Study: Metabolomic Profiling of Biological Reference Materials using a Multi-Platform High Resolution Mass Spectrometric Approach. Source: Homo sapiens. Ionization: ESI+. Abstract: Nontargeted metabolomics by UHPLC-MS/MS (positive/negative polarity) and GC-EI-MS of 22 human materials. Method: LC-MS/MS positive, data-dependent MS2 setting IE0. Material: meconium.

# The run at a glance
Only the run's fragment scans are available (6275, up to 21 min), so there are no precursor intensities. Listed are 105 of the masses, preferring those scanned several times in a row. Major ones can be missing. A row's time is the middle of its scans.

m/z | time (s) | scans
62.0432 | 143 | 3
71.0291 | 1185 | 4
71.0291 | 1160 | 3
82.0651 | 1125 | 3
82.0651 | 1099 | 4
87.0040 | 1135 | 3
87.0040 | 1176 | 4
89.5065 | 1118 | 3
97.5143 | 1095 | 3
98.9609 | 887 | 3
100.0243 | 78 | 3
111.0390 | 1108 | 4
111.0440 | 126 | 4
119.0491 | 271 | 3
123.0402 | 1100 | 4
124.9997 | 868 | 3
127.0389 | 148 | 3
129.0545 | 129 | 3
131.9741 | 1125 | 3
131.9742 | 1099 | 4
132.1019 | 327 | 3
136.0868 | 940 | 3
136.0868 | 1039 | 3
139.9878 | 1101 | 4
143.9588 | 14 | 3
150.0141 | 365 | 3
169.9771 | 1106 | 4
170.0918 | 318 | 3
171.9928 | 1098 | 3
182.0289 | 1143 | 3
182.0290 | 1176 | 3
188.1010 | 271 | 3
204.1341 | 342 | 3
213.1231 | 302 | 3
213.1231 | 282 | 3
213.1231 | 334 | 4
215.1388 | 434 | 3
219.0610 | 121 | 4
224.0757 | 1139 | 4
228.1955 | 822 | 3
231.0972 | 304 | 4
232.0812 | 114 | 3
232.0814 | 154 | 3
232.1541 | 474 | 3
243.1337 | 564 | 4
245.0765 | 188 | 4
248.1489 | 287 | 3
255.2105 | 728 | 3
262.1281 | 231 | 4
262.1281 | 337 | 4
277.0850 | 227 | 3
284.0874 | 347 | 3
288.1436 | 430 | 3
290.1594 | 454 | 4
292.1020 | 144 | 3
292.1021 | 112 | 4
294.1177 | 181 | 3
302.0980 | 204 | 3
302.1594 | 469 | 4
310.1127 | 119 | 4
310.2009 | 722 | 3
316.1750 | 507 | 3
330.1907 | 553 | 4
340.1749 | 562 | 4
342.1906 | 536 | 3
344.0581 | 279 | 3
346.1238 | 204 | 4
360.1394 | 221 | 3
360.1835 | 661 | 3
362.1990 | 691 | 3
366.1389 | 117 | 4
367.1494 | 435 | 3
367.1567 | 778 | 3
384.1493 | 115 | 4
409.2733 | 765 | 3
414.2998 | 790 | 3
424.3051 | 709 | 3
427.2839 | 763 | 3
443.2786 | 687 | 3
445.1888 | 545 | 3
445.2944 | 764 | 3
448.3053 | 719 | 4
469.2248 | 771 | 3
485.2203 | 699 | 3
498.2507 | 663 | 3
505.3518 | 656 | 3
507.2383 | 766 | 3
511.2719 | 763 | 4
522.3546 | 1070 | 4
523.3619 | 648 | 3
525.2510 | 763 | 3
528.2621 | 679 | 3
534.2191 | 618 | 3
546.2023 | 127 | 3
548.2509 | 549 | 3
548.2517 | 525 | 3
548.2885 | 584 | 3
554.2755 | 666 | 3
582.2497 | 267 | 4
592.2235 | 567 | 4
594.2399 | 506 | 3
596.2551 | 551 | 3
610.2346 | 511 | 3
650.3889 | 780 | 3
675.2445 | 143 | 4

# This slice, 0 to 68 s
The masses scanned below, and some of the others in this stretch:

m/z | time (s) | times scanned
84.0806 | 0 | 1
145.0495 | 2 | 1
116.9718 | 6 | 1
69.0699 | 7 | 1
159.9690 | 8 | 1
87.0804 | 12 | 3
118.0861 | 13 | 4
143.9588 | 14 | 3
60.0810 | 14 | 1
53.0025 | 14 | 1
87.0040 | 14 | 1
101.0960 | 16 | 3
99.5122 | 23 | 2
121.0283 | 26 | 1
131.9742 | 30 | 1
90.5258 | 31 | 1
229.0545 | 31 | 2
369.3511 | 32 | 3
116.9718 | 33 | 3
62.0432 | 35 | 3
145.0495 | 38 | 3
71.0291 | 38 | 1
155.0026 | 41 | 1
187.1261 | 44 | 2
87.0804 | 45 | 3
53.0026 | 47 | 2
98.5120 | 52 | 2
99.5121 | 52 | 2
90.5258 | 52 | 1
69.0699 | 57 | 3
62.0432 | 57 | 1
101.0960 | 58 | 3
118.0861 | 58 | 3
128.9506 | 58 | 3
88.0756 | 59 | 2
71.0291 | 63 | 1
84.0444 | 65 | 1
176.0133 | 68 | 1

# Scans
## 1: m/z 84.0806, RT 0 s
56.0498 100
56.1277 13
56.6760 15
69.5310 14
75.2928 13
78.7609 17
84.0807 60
Composition C5H10N+; not identified further. A better scan would help confirm this. (p = 0.98).
Ranked candidates for C5H9N [M+H]+:
Pentanenitrile, CCCCC#N, p=0.11
2-Methylbutyronitrile, CCC(C)C#N, p=0.05
other, p=0.84
Annotated peaks:
56.0498: C3H6N+ loss of C2H4
84.0807: C5H10N+ precursor

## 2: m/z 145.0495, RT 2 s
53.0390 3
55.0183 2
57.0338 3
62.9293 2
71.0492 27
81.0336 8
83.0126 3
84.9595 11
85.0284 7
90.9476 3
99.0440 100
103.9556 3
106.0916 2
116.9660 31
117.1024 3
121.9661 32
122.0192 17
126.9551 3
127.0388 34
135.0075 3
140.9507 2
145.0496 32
Composition C6H9O4+; not identified further. (p = 1.00).
Annotated peaks:
71.0492: C4H7O+ loss of C2H2O3
81.0336: C5H5O+ loss of CH2O2 + H2O
85.0284: C4H5O2+ loss of C2H4O2
99.0440: C5H7O2+ loss of CH2O2
127.0388: C6H7O3+ loss of H2O
145.0496: C6H9O4+ precursor

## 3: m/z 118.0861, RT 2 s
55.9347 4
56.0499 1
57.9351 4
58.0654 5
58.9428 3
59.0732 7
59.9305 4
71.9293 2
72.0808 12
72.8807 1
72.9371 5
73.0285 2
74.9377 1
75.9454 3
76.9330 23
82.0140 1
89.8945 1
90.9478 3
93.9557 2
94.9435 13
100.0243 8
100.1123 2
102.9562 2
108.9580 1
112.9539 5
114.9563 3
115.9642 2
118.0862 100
Composition C5H12NO2+; not identified further.

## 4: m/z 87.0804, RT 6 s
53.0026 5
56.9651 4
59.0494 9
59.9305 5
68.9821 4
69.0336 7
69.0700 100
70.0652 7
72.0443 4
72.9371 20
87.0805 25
Ion C5H11O+, likely [M+H]+ of C5H10O; structure open. (p = 0.99).
Ranked candidates for C5H10O [M+H]+:
Cyclopentanol, OC1CCCC1, p=0.19
2-methyl-3-buten-2-ol, C=CC(C)(C)O, p=0.05
other, p=0.76
Annotated peaks:
59.0494: C3H7O+ loss of C2H4
69.0700: C5H9+ loss of H2O
87.0805: C5H11O+ precursor

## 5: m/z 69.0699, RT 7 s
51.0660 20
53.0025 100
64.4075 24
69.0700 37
Ion formula probably C5H9+. A better scan would help confirm this.

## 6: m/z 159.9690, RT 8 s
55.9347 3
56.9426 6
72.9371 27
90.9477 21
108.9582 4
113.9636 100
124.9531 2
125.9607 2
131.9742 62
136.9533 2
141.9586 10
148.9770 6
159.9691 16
Likely inorganic or metal-containing ion. (p = 0.80)

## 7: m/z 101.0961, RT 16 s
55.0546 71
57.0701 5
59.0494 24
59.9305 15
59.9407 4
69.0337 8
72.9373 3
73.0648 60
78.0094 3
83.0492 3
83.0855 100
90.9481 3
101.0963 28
Ion C6H13O+, likely [M+H]+ of C6H12O; structure open. (p = 0.79).
Annotated peaks:
55.0546: C4H7+ loss of C2H6O
57.0701: C4H9+ loss of C2H4O
59.0494: C3H7O+ loss of C3H6
73.0648: C4H9O+ loss of C2H4
83.0855: C6H11+ loss of H2O
101.0963: C6H13O+ precursor

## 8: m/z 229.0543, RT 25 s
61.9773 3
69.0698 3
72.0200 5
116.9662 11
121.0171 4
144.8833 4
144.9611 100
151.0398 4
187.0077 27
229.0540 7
Losses from the precursor: C3H6 to 187.0077. Tentative formulas, best first: C12H15Cl2+ 0.58. Assuming C12H15Cl2+: peaks explained: 187.0077 C9H9Cl2+, 144.9611 C6H3Cl2+. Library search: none.

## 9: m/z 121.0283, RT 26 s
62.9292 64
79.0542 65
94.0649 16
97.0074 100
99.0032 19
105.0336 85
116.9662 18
No confident formula. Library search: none.

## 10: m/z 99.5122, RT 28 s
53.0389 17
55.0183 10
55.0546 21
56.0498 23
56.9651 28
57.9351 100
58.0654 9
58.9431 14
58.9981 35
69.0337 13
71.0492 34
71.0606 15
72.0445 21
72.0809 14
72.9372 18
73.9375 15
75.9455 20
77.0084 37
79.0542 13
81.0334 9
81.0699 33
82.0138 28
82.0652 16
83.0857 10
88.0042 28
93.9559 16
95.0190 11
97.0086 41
No confident formula. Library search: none.

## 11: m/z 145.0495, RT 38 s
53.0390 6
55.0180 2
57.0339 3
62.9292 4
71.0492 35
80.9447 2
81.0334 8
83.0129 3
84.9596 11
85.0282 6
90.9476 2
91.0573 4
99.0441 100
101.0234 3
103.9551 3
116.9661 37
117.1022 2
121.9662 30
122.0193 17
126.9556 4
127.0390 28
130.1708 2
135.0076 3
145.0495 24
Composition C6H9O4+; not identified further. Possibly formed in the source. (p = 1.00).
Annotated peaks:
53.0390: C4H5+ loss of C2H4O4
71.0492: C4H7O+ loss of C2H2O3
81.0334: C5H5O+ loss of CH2O2 + H2O
85.0282: C4H5O2+ loss of C2H4O2
99.0441: C5H7O2+ loss of CH2O2
127.0390: C6H7O3+ loss of H2O
145.0495: C6H9O4+ precursor

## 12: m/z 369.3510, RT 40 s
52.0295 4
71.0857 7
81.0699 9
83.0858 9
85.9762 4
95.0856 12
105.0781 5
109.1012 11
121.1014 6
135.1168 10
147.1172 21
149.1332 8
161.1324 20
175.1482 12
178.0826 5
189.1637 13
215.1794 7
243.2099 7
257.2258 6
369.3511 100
Composition C27H45+; not identified further. (p = 1.00). Class: Steroids and steroid derivatives.
Annotated peaks:
71.0857: C5H11+
81.0699: C6H9+
83.0858: C6H11+
95.0856: C7H11+
109.1012: C8H13+
121.1014: C9H13+
135.1168: C10H15+
147.1172: C11H15+
149.1332: C11H17+
161.1324: C12H17+
175.1482: C13H19+
189.1637: C14H21+
215.1794: C16H23+
243.2099: C18H27+
257.2258: C19H29+
369.3511: C27H45+ precursor

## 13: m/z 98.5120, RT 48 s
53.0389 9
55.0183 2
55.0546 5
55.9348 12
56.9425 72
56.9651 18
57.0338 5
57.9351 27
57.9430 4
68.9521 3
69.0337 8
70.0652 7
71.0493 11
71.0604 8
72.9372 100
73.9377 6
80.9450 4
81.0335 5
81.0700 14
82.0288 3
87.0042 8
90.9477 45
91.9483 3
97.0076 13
No confident formula. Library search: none.

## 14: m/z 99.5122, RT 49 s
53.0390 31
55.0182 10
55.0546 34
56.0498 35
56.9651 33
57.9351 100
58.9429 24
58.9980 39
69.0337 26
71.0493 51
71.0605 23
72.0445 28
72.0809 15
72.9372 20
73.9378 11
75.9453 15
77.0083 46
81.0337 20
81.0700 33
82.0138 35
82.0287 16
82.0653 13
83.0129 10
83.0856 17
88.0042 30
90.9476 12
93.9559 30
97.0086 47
No confident formula. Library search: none.

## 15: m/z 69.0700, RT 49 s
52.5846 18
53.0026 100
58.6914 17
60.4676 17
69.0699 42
Ion formula probably C5H9+. A better scan would help confirm this.

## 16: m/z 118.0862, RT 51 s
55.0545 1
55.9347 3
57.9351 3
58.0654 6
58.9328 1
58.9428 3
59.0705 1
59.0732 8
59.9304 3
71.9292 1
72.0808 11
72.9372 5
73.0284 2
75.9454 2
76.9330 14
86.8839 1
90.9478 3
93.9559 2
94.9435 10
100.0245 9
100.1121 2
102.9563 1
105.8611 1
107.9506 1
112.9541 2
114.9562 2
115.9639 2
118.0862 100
Composition C5H12NO2+; not identified further.

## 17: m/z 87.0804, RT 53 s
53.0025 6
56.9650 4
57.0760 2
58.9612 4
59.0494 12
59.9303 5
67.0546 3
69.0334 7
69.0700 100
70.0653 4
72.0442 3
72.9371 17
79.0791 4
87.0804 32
Ion C5H11O+, likely [M+H]+ of C5H10O; structure open. A better scan would help confirm this. (p = 0.92).
Ranked candidates for C5H10O [M+H]+:
Cyclopentanol, OC1CCCC1, p=0.31
2-methyl-3-buten-2-ol, C=CC(C)(C)O, p=0.05
other, p=0.64
Annotated peaks:
59.0494: C3H7O+ loss of C2H4
69.0700: C5H9+ loss of H2O
87.0804: C5H11O+ precursor

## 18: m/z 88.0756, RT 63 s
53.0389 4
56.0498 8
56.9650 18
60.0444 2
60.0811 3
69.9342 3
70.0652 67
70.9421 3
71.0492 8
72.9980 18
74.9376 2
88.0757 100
Composition C4H10NO+; not identified further. Possibly formed in the source. (p = 1.00).
Annotated peaks:
53.0389: C4H5+ loss of H2O + NH3
56.0498: C3H6N+ loss of CH4O
60.0811: C3H10N+ loss of CO
70.0652: C4H8N+ loss of H2O
71.0492: C4H7O+ loss of NH3
88.0757: C4H10NO+ precursor

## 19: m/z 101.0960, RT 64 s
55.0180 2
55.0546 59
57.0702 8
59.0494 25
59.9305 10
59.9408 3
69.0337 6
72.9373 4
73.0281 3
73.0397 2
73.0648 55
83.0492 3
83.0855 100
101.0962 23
Ion C6H13O+, likely [M+H]+ of C6H12O; structure open. (p = 0.79).
Annotated peaks:
55.0546: C4H7+ loss of C2H6O
57.0702: C4H9+ loss of C2H4O
59.0494: C3H7O+ loss of C3H6
73.0648: C4H9O+ loss of C2H4
83.0855: C6H11+ loss of H2O
101.0962: C6H13O+ precursor

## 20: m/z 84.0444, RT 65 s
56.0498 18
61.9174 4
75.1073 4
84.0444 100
Ion C4H6NO+, likely [M+H]+ of C4H5NO; structure open. (p = 0.91).
Ranked candidates for C4H5NO [M+H]+:
3-methylideneazetidin-2-one, C=C1CNC1=O, p=0.07
allyl isocyanate, C=CCN=C=O, p=0.05
3-ethenylaziridin-2-one, C=CC1NC1=O, p=0.04
other, p=0.84
Annotated peaks:
56.0498: C3H6N+ loss of CO
84.0444: C4H6NO+ precursor

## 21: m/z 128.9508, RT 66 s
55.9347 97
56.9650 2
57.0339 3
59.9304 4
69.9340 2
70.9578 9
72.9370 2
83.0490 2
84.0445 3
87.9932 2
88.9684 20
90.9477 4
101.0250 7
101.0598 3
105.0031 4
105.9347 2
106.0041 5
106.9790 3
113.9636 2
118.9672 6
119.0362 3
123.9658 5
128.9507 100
Likely inorganic or metal-containing ion. (p = 0.80)

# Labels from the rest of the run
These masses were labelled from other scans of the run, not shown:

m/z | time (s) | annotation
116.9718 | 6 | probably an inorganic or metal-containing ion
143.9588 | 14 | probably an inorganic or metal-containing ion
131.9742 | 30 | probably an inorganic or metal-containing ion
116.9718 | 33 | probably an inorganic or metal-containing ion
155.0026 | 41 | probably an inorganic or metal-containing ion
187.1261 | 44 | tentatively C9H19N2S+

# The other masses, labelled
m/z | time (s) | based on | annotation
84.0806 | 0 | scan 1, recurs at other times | probably C5H10N+ (perhaps background, or a peak's tail)
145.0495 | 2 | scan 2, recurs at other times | C6H9O4+ (perhaps background, or a peak's tail)
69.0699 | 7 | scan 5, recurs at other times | tentatively C5H9+ (perhaps background, or a peak's tail)
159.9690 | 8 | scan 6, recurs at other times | probably an inorganic or metal-containing ion (perhaps background, or a peak's tail)
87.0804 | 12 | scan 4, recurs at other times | probably C5H10O [M+H]+ (perhaps background, or a peak's tail)
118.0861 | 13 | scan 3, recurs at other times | probably C5H12NO2+ (perhaps background, or a peak's tail)
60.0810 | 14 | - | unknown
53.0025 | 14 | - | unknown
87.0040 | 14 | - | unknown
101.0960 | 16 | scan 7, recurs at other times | probably C6H12O [M+H]+ (perhaps background, or a peak's tail)
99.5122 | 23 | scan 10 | unknown
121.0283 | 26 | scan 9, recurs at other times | unknown (perhaps background, or a peak's tail)
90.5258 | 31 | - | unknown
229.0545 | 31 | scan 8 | unknown
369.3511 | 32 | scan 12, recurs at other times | C27H45+ (perhaps background, or a peak's tail)
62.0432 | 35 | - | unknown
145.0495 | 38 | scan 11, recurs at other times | C6H9O4+ (perhaps background, or a peak's tail)
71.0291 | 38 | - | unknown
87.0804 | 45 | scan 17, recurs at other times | probably C5H10O [M+H]+ (perhaps background, or a peak's tail)
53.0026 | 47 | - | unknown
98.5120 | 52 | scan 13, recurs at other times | unknown (perhaps background, or a peak's tail)
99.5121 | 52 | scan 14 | unknown
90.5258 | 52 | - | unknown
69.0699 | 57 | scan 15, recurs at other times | tentatively C5H9+ (perhaps background, or a peak's tail)
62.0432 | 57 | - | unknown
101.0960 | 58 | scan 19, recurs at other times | probably C6H12O [M+H]+ (perhaps background, or a peak's tail)
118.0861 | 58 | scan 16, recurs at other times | probably C5H12NO2+ (perhaps background, or a peak's tail)
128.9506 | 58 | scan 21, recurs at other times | probably an inorganic or metal-containing ion (perhaps background, or a peak's tail)
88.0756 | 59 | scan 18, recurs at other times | C4H10NO+ (perhaps background, or a peak's tail)
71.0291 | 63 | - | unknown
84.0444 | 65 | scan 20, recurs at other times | probably C4H5NO [M+H]+ (perhaps background, or a peak's tail)
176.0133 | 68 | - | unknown